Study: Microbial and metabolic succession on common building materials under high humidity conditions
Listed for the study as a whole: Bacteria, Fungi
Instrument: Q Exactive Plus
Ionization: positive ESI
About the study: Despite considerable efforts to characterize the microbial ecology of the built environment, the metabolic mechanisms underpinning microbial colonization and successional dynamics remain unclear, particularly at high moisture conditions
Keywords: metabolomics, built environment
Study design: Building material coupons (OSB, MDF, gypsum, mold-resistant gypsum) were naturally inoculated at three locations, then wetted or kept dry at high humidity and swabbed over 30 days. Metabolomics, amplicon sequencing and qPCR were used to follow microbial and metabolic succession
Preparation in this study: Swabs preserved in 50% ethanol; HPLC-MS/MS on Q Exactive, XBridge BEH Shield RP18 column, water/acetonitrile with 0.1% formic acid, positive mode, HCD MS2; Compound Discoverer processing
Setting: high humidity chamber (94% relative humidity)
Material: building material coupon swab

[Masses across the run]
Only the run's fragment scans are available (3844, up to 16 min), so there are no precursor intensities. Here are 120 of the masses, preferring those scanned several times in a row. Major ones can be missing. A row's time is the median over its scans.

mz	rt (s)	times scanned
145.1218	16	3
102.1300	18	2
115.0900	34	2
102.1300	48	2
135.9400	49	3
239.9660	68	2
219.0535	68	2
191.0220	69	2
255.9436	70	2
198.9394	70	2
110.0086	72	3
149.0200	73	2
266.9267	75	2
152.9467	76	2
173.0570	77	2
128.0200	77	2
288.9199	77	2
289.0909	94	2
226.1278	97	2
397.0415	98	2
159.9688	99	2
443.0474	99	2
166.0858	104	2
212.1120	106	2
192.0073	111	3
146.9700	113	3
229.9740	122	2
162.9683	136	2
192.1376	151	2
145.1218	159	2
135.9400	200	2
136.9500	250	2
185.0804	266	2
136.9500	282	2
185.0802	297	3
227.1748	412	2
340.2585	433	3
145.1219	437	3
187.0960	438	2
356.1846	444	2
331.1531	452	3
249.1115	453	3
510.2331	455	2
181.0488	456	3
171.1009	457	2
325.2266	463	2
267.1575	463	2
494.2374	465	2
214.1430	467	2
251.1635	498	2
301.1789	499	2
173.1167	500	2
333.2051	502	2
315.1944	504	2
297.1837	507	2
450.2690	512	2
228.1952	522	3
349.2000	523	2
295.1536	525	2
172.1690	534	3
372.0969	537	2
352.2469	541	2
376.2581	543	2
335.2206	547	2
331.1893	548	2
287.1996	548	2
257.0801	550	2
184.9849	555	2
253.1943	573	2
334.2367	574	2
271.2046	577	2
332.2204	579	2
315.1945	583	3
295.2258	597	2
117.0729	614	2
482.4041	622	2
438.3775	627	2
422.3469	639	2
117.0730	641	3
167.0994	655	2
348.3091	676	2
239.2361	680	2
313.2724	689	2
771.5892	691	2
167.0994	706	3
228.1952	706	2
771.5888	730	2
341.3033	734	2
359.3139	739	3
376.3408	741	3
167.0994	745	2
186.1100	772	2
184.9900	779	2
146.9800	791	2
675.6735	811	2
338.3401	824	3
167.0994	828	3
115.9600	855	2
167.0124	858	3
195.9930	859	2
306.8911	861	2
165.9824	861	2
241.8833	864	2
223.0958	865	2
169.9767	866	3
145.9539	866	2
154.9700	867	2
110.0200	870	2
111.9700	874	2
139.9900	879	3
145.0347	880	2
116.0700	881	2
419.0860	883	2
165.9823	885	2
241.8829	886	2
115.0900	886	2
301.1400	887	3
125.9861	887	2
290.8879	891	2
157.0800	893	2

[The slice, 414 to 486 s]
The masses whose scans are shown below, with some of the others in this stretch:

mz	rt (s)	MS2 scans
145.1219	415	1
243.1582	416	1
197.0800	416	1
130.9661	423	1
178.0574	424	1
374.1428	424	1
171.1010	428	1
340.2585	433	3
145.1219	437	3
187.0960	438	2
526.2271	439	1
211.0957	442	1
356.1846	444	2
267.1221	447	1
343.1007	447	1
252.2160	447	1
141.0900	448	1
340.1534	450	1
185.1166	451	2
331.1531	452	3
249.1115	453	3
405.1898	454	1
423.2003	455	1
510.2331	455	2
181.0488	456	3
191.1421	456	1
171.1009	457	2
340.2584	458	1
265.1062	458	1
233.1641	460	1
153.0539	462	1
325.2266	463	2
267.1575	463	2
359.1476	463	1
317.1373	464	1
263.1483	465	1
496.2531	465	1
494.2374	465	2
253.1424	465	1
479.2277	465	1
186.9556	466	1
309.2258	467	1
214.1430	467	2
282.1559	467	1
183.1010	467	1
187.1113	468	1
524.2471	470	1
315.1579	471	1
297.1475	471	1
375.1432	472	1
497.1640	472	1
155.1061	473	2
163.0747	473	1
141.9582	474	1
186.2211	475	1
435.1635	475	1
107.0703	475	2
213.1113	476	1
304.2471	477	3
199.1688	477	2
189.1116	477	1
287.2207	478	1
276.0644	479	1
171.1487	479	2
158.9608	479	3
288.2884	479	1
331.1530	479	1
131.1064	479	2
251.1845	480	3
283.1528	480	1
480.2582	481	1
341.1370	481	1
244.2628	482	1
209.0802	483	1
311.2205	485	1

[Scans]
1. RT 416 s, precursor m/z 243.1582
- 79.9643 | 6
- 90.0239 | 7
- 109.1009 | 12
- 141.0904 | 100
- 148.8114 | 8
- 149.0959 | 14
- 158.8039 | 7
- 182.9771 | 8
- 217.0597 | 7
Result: Likely formula C13H22O4 ([M+H]+, ion C13H23O4+).
Annotated peaks:
  149.0959 C10H13O+
  141.0904 C8H13O2+
  109.1009 C8H13+

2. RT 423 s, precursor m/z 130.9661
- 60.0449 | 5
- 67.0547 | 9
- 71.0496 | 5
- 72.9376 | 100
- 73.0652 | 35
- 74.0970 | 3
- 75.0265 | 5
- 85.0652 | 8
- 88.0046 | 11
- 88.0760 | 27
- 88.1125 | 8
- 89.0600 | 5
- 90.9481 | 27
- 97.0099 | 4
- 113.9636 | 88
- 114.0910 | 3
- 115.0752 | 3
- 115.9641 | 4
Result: Reads as iron adduct ion (FeC2H5NO2+).

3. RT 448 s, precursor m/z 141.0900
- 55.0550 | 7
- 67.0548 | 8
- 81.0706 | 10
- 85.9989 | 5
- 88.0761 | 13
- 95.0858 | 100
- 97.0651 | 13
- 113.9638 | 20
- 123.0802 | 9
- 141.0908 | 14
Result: Likely formula C8H12O2 ([M+H]+, ion C8H13O2+).
Annotated peaks:
  141.0908 C8H13O2+ (precursor)
  123.0802 C8H11O+ (H2O lost)
  97.0651 C6H9O+ (C2H4O lost)
  95.0858 C7H11+ (CH2O2 lost)
  81.0706 C6H9+ (C2H4O2 lost)
  67.0548 C5H7+ (C3H6O2 lost)
  55.0550 C4H7+ (C4H6O2 lost)

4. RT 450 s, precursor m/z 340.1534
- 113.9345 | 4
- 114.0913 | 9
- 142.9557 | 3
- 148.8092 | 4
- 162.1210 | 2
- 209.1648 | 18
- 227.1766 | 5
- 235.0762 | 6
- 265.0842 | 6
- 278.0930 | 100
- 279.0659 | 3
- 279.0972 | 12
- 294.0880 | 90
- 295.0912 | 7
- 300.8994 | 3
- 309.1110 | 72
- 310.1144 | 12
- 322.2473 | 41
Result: Neutral losses: CH5N to 309.1110. Tentative formulas, best first: C20H22NO4+, score 0.90. Assuming C20H22NO4+: assigned product ions: 309.1110 C19H17O4+, 235.0762 C16H11O2+, 114.0913 C6H12NO+. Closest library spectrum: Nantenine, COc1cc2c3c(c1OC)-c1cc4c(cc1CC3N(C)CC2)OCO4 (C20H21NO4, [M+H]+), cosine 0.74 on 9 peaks; too weak to name it.

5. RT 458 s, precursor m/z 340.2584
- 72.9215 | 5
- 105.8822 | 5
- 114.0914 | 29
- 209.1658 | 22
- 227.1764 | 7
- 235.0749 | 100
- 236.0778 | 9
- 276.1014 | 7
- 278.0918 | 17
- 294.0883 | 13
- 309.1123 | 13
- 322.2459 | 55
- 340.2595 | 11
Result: Best ion formula, uncertain: C18H34N3O3+. A better scan would help confirm this. Much of the strong signal is not assigned to this ion.

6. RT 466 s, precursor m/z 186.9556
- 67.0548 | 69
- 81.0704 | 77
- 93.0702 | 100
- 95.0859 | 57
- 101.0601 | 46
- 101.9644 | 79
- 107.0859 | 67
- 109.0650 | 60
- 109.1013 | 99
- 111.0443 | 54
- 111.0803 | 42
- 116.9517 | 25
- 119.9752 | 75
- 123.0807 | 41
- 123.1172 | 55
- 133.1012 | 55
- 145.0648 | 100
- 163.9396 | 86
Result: Reads as inorganic or metal-containing ion.

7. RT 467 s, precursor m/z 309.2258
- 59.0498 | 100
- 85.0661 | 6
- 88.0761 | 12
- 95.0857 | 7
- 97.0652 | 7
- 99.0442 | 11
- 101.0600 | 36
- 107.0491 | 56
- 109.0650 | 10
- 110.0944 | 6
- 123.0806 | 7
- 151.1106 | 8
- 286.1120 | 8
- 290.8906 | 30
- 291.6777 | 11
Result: Likely formula C15H32O6 ([M+H]+, ion C15H33O6+). A better scan would help confirm this.
Candidates for C15H32O6 [M+H]+, with the chance of each:
  0.29 PPG (5), CC(O)COC(C)COC(C)COC(C)COC(C)CO
  0.04 CC(O)COC(C)COCC(C)OCC(C)OCC(C)O
  0.67 something else
Annotated peaks:
  123.0806 C8H11O+
  109.0650 C7H9O+
  107.0491 C7H7O+
  101.0600 C5H9O2+
  99.0442 C5H7O2+
  97.0652 C6H9O+
  95.0857 C7H11+
  59.0498 C3H7O+

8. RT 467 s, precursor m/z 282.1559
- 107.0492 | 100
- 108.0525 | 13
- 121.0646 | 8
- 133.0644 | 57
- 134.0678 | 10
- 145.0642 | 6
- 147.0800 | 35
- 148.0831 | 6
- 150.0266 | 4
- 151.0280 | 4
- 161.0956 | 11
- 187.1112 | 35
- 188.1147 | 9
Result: Low-mass fragments fit 121.0646 C8H9O+, 107.0492 C7H7O+. No confident formula. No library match.

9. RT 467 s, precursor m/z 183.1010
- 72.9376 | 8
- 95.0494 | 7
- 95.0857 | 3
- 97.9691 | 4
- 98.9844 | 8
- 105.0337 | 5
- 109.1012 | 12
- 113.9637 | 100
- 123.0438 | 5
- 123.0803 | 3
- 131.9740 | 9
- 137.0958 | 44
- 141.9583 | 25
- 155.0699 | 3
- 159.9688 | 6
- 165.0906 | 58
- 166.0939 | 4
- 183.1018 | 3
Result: Likely formula C10H14O3 ([M+H]+, ion C10H15O3+). Much of the strong signal is not assigned to this ion.

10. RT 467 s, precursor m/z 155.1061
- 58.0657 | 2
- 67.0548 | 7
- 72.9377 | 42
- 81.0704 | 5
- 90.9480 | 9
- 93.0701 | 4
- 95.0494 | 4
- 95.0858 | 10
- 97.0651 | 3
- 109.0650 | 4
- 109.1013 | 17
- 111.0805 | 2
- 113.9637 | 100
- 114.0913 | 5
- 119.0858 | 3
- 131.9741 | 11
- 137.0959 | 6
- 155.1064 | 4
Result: Likely formula C9H14O2 ([M+H]+, ion C9H15O2+). Much of the strong signal is not assigned to this ion.

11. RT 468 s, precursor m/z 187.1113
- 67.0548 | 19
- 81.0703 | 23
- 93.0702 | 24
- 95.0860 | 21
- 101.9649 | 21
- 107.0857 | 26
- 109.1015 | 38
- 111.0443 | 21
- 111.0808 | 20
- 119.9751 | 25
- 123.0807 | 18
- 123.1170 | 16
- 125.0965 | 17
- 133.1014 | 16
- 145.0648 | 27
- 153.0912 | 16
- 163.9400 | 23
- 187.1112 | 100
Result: Best ion formula, uncertain: C13H15O+. A better scan would help confirm this.

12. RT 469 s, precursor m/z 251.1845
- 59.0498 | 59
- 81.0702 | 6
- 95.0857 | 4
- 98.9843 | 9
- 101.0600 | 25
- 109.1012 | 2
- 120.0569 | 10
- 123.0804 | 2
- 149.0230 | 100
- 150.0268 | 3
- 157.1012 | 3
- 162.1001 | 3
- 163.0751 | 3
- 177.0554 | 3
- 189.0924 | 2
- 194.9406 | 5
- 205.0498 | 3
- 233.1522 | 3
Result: Best ion formula, uncertain: C12H27O5+. Another ion of the same compound would help confirm this. Much of the strong signal is not assigned to this ion.

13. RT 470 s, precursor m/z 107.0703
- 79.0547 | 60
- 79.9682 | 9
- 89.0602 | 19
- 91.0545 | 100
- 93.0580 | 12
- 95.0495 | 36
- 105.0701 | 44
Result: The ion is C4H11O3+. A better scan would help confirm this.

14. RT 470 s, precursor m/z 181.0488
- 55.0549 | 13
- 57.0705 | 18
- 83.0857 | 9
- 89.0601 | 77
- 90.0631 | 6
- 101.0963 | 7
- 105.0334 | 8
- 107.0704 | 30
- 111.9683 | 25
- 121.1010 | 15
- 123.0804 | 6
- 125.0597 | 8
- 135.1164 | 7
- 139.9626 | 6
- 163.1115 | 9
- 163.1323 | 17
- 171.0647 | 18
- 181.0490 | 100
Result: Best ion formula, uncertain: C9H9O4+.

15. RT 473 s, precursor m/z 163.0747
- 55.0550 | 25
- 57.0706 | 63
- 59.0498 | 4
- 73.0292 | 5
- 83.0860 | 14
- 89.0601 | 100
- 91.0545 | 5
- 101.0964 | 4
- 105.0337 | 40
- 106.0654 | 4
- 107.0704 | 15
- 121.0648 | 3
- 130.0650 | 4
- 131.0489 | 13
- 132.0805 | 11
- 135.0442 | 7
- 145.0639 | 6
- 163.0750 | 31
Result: The ion is C10H11O2+. May be an in-source fragment.

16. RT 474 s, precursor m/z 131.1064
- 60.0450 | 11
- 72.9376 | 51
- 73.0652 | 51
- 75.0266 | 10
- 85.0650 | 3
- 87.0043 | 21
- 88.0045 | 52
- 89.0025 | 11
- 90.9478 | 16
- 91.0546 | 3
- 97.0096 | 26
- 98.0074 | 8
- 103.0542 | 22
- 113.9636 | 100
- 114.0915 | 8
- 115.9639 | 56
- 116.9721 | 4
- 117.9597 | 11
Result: Likely formula C7H14O2 ([M+H]+, ion C7H15O2+). Much of the strong signal is not assigned to this ion.

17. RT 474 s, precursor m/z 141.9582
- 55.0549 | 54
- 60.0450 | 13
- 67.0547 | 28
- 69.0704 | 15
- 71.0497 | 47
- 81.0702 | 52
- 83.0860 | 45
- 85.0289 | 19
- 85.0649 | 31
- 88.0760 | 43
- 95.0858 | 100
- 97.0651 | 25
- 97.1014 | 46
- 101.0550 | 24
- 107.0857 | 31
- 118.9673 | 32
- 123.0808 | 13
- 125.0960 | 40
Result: No confident formula. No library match.

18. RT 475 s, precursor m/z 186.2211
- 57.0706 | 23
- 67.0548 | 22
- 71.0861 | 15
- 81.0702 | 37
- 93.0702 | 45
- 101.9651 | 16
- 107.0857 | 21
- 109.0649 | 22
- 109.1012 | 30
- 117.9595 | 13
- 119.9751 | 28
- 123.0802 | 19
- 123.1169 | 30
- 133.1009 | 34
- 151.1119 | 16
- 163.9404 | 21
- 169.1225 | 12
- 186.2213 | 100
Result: The ion is C12H28N+. Much of the strong signal is not assigned to this ion.

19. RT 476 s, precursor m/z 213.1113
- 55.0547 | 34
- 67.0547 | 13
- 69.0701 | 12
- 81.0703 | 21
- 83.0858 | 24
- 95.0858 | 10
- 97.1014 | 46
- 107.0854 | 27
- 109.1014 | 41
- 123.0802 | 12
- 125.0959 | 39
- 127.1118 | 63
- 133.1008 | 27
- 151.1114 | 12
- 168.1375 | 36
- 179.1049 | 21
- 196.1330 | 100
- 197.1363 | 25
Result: Best ion formula, uncertain: C11H17O4+.
Candidates for C11H16O4 [M+H]+, with the chance of each:
  0.08 COC(=O)C12CCC(C)(C(=O)O1)C2(C)C
  0.05 CC(=O)OCC1C2CCC1(C)CC(=O)O2
  0.87 something else
Annotated peaks:
  151.1114 C10H15O+ (CH2O3 lost)
  133.1008 C10H13+ (CH4O4 lost)
  127.1118 C8H15O+ (C3H2O3 lost)
  125.0959 C8H13O+ (C3H4O3 lost)
  123.0802 C8H11O+ (C3H6O3 lost)
  109.1014 C8H13+
  107.0854 C8H11+
  97.1014 C7H13+
  95.0858 C7H11+
  83.0858 C6H11+
  81.0703 C6H9+
  69.0701 C5H9+
  67.0547 C5H7+
  55.0547 C4H7+

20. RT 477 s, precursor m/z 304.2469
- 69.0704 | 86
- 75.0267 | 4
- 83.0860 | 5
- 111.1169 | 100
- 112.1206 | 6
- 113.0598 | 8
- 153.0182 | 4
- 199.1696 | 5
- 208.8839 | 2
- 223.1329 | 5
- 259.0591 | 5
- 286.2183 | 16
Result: Likely 2,2,4-Trimethyl-1,3-pentadienol diisobutyrate, CC(C)C(=O)OCC(C)(C)C(OC(=O)C(C)C)C(C)C (C16H30O4, [M+NH4]+). Class: Carboxylic acids and derivatives.
Candidates for C16H30O4 [M+NH4]+, with the chance of each:
  0.87 2,2,4-Trimethyl-1,3-pentadienol diisobutyrate, CC(C)C(=O)OCC(C)(C)C(OC(=O)C(C)C)C(C)C
  0.13 something else
Annotated peaks:
  199.1696 C12H23O2+
  113.0598 C6H9O2+
  111.1169 C8H15+
  83.0860 C6H11+
  69.0704 C5H9+

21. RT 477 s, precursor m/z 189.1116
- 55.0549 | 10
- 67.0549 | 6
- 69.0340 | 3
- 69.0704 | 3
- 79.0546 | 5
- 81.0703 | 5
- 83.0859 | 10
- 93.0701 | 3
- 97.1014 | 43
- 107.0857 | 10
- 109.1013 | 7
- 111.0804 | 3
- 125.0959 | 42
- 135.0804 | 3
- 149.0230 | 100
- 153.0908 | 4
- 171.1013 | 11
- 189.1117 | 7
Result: Tentatively Azelaic acid, O=C(O)CCCCCCCC(=O)O (C9H16O4, [M+H]+). Class: Fatty Acyls.
Candidates for C9H16O4 [M+H]+, with the chance of each:
  0.64 Azelaic acid, O=C(O)CCCCCCCC(=O)O
  0.36 something else
Annotated peaks:
  189.1117 C9H17O4+ (precursor)
  171.1013 C9H15O3+ (H2O lost)
  153.0908 C9H13O2+ (2 H2O lost)
  125.0959 C8H13O+ (CH2O2 + H2O lost)
  109.1013 C8H13+ (CH4O4 lost)
  107.0857 C8H11+
  97.1014 C7H13+ (C2H4O4 lost)
  83.0859 C6H11+
  81.0703 C6H9+
  79.0546 C6H7+
  67.0549 C5H7+
  55.0549 C4H7+

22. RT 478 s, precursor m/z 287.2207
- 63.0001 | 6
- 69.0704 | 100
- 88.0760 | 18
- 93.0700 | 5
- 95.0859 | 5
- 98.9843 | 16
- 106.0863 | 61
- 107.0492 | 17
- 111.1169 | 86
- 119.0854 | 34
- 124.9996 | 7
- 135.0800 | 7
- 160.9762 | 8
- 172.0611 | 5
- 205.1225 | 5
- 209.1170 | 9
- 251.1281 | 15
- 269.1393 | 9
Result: Likely 2,2,4-Trimethyl-1,3-pentadienol diisobutyrate, CC(C)C(=O)OCC(C)(C)C(OC(=O)C(C)C)C(C)C (C16H30O4, [M+H]+).
Candidates for C16H30O4 [M+H]+, with the chance of each:
  0.77 2,2,4-Trimethyl-1,3-pentadienol diisobutyrate, CC(C)C(=O)OCC(C)(C)C(OC(=O)C(C)C)C(C)C
  0.23 something else
Annotated peaks:
  135.0800 C9H11O+
  119.0854 C9H11+
  111.1169 C8H15+
  107.0492 C7H7O+
  95.0859 C7H11+
  93.0700 C7H9+
  69.0704 C5H9+

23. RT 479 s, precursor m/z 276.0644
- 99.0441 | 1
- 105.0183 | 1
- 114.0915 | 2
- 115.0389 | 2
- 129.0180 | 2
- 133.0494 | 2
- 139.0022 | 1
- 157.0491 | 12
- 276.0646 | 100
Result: Tentative formulas, best first: C9H14N3O5S+, score 0.86. Top candidate: [M+H]+ of C9H13N3O5S. Assuming C9H14N3O5S+: assigned ions: 157.0491 C7H9O4+, 133.0494 C5H9O4+, 129.0180 C5H5O4+, 115.0389 C5H7O3+, 114.0915 C6H12NO+, 105.0183 C3H5O4+, 99.0441 C5H7O2+. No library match.

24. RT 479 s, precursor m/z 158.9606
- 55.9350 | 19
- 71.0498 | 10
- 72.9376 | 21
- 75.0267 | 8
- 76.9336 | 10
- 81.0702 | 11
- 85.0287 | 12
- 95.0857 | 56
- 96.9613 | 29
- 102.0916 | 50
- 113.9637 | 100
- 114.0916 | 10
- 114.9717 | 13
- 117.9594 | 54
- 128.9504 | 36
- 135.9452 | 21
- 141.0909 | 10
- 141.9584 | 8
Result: Reads as inorganic or metal-containing ion.

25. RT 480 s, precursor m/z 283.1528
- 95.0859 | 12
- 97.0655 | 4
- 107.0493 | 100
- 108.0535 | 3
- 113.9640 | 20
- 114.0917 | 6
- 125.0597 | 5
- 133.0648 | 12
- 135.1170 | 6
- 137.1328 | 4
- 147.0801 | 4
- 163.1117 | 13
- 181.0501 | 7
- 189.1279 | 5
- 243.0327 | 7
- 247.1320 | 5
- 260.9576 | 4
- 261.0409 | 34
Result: Likely formula C15H22O5 ([M+H]+, ion C15H23O5+).
Candidates for C15H22O5 [M+H]+, with the chance of each:
  0.22 artemisinin, CC1CCC2C(C)C(=O)OC3OC4(C)CCC1C32OO4
  0.78 something else
Annotated peaks:
  247.1320 C15H19O3+ (2 H2O lost)
  189.1279 C13H17O+ (C2H6O4 lost)
  181.0501 C9H9O4+
  163.1117 C11H15O+
  147.0801 C10H11O+
  137.1328 C10H17+
  135.1170 C10H15+
  133.0648 C9H9O+
  125.0597 C7H9O2+
  107.0493 C7H7O+
  95.0859 C7H11+

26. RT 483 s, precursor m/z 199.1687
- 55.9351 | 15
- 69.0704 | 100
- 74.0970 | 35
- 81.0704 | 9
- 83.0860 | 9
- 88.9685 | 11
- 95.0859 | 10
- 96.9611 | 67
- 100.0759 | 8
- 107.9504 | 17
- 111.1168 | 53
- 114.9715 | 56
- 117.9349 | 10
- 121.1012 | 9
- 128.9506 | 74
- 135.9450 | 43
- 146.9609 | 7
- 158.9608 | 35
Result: Likely formula C12H22O2 ([M+H]+, ion C12H23O2+). Much of the strong signal is not assigned to this ion.

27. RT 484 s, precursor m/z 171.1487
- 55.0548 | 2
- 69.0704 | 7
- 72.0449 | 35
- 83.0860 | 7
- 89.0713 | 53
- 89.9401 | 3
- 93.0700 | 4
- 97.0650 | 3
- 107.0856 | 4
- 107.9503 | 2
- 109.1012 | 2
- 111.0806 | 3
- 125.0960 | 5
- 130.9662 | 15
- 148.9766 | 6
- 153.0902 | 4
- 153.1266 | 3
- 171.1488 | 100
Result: Tentatively 3-Cyclohexyl-1,1-dimethylurea, CN(C)C(=O)NC1CCCCC1 (C9H18N2O, [M+H]+).
Candidates for C9H18N2O [M+H]+, with the chance of each:
  0.56 3-Cyclohexyl-1,1-dimethylurea, CN(C)C(=O)NC1CCCCC1
  0.44 something else
Annotated peaks:
  171.1488 C9H19N2O+ (precursor)
  125.0960 C8H13O+ (CH6N2 lost)
  111.0806 C7H11O+ (C2H8N2 lost)
  107.0856 C8H11+
  97.0650 C6H9O+ (C3H10N2 lost)
  93.0700 C7H9+
  89.0713 C3H9N2O+ (C6H10 lost)
  83.0860 C6H11+ (C3H8N2O lost)
  72.0449 C3H6NO+ (C6H13N lost)
  69.0704 C5H9+
  55.0548 C4H7+

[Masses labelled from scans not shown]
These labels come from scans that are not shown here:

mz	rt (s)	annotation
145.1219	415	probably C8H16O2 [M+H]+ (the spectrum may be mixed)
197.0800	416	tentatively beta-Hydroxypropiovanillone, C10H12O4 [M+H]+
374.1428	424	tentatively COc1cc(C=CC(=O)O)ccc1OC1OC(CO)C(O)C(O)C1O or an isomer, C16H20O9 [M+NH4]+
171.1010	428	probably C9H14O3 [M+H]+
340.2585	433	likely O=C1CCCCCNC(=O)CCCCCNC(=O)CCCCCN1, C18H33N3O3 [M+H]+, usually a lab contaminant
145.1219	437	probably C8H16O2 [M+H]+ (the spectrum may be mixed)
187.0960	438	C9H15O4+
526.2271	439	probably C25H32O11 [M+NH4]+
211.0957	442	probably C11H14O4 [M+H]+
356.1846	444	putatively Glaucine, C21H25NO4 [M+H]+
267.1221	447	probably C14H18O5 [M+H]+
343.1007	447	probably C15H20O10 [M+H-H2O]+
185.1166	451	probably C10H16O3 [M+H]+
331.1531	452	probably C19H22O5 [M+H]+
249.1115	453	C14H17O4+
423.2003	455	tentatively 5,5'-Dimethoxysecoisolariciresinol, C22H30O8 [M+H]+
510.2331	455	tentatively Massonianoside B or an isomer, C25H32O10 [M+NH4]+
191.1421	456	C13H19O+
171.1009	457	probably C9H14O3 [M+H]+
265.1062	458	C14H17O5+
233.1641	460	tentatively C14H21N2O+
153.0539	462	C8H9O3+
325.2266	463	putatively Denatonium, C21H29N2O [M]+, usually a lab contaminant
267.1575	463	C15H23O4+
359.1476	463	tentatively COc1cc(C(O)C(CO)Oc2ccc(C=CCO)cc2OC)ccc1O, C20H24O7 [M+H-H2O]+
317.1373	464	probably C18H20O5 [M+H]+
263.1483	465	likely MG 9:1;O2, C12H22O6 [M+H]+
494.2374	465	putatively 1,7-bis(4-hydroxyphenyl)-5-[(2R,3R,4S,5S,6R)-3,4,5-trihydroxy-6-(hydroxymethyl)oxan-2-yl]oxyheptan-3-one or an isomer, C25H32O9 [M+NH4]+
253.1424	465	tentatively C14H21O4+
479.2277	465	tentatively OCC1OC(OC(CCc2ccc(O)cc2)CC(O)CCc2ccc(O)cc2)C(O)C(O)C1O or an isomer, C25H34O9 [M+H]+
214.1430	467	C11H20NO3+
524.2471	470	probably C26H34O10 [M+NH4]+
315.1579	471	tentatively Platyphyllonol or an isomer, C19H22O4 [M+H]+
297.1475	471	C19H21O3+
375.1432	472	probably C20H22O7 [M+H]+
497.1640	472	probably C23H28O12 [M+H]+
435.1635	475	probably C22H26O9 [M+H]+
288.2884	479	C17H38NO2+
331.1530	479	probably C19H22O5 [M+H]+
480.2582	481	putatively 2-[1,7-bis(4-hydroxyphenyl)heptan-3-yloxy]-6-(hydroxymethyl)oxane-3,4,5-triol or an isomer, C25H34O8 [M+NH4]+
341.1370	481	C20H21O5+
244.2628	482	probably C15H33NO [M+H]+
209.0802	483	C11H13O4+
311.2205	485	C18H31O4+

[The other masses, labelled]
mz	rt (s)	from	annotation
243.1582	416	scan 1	probably C13H22O4 [M+H]+
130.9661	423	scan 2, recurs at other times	probably an iron adduct ion (perhaps background, or a peak's tail)
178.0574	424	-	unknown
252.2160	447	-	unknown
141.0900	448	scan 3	probably C8H12O2 [M+H]+
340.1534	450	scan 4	unknown
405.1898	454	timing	probably [M+H-H2O]+ of the molecule that gives 423.2003 (tentatively 5,5'-Dimethoxysecoisolariciresinol)
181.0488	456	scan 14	tentatively C9H9O4+
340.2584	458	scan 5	tentatively C18H34N3O3+ (the spectrum may be mixed)
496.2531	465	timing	probably [M+NH4]+ of the molecule that gives 479.2277 (C25H34O9)
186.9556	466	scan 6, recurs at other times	probably an inorganic or metal-containing ion (perhaps background, or a peak's tail)
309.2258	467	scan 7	probably C15H32O6 [M+H]+
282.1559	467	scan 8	unknown
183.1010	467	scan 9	probably C10H14O3 [M+H]+ (the spectrum may be mixed)
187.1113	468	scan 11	tentatively C13H15O+
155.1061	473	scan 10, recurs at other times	probably C9H14O2 [M+H]+ (the spectrum may be mixed) (perhaps background, or a peak's tail)
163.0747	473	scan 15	probably C10H11O2+
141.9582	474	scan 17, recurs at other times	unknown (perhaps background, or a peak's tail)
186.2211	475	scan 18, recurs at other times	probably C12H28N+ (the spectrum may be mixed) (perhaps background, or a peak's tail)
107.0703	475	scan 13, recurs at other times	probably C4H11O3+ (perhaps background, or a peak's tail)
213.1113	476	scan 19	tentatively C11H17O4+
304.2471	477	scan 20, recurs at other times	likely 2,2,4-Trimethyl-1,3-pentadienol diisobutyrate, C16H30O4 [M+NH4]+, usually a lab contaminant (perhaps background, or a peak's tail)
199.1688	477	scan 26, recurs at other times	probably C12H22O2 [M+H]+ (the spectrum may be mixed) (perhaps background, or a peak's tail)
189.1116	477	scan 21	tentatively Azelaic acid, C9H16O4 [M+H]+
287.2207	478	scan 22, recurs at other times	likely 2,2,4-Trimethyl-1,3-pentadienol diisobutyrate, C16H30O4 [M+H]+, usually a lab contaminant (perhaps background, or a peak's tail)
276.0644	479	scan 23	unknown
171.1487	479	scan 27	tentatively 3-Cyclohexyl-1,1-dimethylurea, C9H18N2O [M+H]+
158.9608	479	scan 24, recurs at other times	probably an inorganic or metal-containing ion (perhaps background, or a peak's tail)
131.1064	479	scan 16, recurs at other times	probably C7H14O2 [M+H]+ (the spectrum may be mixed) (perhaps background, or a peak's tail)
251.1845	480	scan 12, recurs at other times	tentatively C12H27O5+ (the spectrum may be mixed) (perhaps background, or a peak's tail)
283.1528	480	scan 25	probably C15H22O5 [M+H]+

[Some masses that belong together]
- At 455 s, 2 masses probably come from one molecule, tentatively 5,5'-Dimethoxysecoisolariciresinol (C22H30O8): 423.2003 [M+H]+ and 405.1898 [M+H-H2O]+.
- At 465 s, 2 masses probably come from one molecule, tentatively OCC1OC(OC(CCc2ccc(O)cc2)CC(O)CCc2ccc(O)cc2)C(O)C(O)C1O or an isomer (C25H34O9): 479.2277 [M+H]+ and 496.2531 [M+NH4]+.